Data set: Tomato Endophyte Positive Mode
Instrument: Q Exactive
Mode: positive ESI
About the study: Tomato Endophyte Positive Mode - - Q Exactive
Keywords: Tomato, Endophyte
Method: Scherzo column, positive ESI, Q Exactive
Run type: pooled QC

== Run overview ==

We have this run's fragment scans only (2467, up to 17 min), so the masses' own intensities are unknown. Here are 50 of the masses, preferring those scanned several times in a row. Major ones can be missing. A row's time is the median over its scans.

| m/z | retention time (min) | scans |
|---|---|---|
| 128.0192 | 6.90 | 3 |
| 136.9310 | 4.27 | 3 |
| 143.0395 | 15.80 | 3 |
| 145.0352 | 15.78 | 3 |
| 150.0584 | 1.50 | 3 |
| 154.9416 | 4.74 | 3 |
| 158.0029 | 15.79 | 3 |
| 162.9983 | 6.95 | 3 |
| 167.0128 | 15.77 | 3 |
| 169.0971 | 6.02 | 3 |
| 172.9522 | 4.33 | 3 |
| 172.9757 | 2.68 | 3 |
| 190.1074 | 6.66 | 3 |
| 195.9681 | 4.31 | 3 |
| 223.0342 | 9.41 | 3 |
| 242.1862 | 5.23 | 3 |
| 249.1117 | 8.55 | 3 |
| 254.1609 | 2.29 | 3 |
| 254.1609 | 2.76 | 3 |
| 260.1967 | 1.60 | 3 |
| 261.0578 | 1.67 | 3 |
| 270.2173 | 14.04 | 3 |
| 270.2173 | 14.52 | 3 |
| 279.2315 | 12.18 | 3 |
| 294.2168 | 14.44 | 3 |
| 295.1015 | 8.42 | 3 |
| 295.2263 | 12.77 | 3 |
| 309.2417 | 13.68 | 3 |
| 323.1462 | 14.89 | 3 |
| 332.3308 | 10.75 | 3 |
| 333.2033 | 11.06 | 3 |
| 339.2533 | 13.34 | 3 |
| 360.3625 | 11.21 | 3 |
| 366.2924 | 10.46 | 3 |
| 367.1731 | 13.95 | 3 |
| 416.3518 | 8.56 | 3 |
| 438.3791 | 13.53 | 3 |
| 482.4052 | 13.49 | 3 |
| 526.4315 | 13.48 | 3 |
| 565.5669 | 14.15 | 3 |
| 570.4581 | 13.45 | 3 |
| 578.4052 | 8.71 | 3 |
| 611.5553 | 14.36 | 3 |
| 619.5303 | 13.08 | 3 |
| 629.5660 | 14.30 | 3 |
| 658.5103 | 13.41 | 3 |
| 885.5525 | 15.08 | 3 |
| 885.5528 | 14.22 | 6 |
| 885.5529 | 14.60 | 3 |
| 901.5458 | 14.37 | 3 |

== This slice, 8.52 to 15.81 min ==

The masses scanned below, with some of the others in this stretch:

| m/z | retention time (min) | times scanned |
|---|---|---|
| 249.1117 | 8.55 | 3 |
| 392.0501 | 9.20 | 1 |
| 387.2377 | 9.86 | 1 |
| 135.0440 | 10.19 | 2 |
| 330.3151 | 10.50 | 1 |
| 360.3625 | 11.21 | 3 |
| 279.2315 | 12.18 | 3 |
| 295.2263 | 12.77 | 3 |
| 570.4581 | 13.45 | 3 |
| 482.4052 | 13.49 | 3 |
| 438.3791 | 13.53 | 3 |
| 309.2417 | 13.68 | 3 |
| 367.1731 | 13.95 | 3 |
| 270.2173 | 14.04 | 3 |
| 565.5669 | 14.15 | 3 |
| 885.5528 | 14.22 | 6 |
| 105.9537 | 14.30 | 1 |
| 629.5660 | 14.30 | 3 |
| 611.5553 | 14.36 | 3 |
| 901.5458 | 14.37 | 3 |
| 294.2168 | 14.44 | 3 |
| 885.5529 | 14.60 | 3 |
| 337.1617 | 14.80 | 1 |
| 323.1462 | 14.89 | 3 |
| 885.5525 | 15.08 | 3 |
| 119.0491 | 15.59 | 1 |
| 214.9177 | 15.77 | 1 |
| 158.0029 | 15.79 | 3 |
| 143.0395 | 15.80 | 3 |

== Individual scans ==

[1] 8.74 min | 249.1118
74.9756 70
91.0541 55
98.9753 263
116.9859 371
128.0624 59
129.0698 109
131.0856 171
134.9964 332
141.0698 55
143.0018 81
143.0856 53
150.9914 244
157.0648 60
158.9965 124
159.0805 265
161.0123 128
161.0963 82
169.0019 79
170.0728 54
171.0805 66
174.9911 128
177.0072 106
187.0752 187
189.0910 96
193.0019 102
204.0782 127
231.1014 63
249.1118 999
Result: Ion formula probably C14H17O4+.

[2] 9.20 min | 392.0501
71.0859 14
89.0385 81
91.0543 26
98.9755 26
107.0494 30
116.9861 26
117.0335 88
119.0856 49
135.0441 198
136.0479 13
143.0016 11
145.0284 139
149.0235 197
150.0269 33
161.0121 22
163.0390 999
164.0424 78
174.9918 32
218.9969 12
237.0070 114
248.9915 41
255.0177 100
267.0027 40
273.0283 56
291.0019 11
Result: By mass alone: 89.0385 C7H5+. No confident formula. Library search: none.

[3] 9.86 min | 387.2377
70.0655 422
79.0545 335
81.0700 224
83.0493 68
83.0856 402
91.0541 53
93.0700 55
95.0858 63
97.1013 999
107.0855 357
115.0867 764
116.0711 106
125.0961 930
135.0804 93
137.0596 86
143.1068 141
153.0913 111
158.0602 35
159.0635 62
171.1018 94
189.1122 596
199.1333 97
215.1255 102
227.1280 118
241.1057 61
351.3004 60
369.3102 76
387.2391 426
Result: By mass alone: 171.1018 C9H15O3+, 153.0913 C9H13O2+, 143.1068 C8H15O2+, 135.0804 C9H11O+, 125.0961 C8H13O+, 116.0711 C5H10NO2+, 115.0867 C5H11N2O+, 107.0855 C8H11+, 97.1013 C7H13+, 95.0858 C7H11+, 93.0700 C7H9+, 91.0541 C7H7+, 83.0856 C6H11+, 83.0493 C5H7O+, 81.0700 C6H9+, 79.0545 C6H7+, 70.0655 C4H8N+. No confident formula. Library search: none.

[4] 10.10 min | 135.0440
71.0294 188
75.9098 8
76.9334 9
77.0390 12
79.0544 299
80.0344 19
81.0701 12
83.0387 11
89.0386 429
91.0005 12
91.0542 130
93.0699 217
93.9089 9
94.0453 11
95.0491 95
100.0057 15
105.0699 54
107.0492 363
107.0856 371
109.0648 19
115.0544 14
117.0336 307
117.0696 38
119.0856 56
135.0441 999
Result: Likely formula C8H6O2 ([M+H]+, ion C8H7O2+).
Peaks: 79.0544 C6H7+ (loss of C2O2); 89.0386 C7H5+ (loss of CH2O2); 91.0542 C7H7+ (loss of CO2); 107.0492 C7H7O+ (loss of CO); 117.0336 C8H5O+ (loss of H2O); 135.0441 C8H7O2+ (precursor)
Structure candidates for C8H6O2 [M+H]+, most likely first: 5% Phthalide, O=C1OCc2ccccc21; 5% cycloocta-2,5,7-triene-1,4-dione, O=c1ccccc(=O)cc1; 4% 4H-1-benzofuran-2-one, O=C1C=C2CC=CC=C2O1; 3% Phthalaldehyde, O=Cc1ccccc1C=O; 83% not listed

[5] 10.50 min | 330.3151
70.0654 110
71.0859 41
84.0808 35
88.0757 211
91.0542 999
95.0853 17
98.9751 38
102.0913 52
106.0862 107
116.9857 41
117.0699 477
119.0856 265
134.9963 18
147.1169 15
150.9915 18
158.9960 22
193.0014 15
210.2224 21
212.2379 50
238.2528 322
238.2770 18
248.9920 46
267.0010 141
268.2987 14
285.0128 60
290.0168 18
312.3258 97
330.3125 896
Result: Ranked ion formulas (unconfirmed): C23H40N+, score 0.74. If C23H40N+: fragments: 238.2528 C16H32N+, 212.2379 C14H30N+, 119.0856 C9H11+, 117.0699 C9H9+, 91.0542 C7H7+, 71.0859 C5H11+, 70.0654 C4H8N+. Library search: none.

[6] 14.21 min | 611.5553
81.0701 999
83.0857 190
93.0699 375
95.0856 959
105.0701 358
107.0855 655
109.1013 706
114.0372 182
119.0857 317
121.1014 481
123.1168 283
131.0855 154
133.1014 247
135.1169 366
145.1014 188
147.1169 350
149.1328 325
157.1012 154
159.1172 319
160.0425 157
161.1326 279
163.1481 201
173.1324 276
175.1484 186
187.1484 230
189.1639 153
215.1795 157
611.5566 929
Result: Ranked ion formulas (unconfirmed): C45H71+, score 0.78. If C45H71+: fragment formulas: 215.1795 C16H23+, 189.1639 C14H21+, 187.1484 C14H19+, 175.1484 C13H19+, 173.1324 C13H17+, 163.1481 C12H19+, 161.1326 C12H17+, 159.1172 C12H15+, 157.1012 C12H13+, 149.1328 C11H17+, 147.1169 C11H15+, 145.1014 C11H13+, 135.1169 C10H15+, 133.1014 C10H13+, 131.0855 C10H11+, 123.1168 C9H15+, 121.1014 C9H13+, 119.0857 C9H11+, 109.1013 C8H13+, 107.0855 C8H11+, 105.0701 C8H9+, 95.0856 C7H11+, 93.0699 C7H9+, 83.0857 C6H11+, 81.0701 C6H9+. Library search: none.

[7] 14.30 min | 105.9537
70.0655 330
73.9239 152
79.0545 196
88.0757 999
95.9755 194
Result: No confident formula. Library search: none.

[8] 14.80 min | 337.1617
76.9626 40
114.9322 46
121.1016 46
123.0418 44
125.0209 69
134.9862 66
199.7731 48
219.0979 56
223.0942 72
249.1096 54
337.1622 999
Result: Ion formula probably C16H26NaO6+.
Peaks: 121.1016 C9H13+; 123.0418 C5H8NaO2+; 125.0209 C4H6NaO3+; 223.0942 C10H16NaO4+ (loss of C6H10O2); 249.1096 C12H18NaO4+ (loss of C4H8O2); 337.1622 C16H26NaO6+ (precursor)

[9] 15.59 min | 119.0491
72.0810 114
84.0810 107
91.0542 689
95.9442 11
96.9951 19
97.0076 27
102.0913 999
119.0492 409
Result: Losses from the precursor: CO to 91.0542. By mass alone: 91.0542 C7H7+, 84.0810 C5H10N+, 72.0810 C4H10N+. No confident formula. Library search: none.

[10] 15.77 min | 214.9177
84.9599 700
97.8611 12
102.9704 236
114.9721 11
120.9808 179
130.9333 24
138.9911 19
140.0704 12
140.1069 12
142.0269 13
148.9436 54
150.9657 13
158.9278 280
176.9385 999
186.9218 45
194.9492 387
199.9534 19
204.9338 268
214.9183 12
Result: Reads as inorganic or metal-containing ion.

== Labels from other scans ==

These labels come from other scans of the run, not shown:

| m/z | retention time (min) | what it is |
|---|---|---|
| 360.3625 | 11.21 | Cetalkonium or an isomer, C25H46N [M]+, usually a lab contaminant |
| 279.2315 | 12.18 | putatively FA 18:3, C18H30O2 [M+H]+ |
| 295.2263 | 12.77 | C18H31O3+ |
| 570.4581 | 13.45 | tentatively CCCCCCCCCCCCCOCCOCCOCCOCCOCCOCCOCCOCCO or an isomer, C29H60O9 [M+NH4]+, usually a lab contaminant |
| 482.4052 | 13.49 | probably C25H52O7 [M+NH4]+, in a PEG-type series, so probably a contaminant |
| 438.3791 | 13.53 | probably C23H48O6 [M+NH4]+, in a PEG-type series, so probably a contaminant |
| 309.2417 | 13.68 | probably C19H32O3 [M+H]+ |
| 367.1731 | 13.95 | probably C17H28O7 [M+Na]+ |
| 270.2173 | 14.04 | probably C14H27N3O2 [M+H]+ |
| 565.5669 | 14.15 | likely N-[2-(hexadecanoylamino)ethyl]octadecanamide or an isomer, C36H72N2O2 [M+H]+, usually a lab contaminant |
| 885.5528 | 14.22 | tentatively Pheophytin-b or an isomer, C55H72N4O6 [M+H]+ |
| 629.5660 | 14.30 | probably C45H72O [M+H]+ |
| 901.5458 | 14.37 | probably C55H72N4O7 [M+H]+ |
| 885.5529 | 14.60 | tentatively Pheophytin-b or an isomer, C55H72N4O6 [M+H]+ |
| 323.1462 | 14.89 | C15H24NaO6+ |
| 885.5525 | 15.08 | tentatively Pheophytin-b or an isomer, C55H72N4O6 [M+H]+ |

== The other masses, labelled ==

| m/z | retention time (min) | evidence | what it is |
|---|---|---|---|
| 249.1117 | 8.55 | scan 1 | tentatively C14H17O4+ |
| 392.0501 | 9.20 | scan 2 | unknown |
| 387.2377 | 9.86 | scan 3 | unknown |
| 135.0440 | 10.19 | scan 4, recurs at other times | probably C8H6O2 [M+H]+ (perhaps background, or a peak's tail) |
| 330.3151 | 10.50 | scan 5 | unknown |
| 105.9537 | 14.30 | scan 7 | unknown |
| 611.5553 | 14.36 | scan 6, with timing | probably [M+H-H2O]+ of the molecule that gives 629.5660 (C45H72O) |
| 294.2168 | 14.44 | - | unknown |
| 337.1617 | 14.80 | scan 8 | tentatively C16H26NaO6+ |
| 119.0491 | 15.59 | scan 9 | unknown |
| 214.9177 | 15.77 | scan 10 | probably an inorganic or metal-containing ion |
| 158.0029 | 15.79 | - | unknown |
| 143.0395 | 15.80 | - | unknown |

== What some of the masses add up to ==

- At 14.30 min, 2 masses probably come from one molecule, C45H72O: 629.5660 [M+H]+ and 611.5553 [M+H-H2O]+.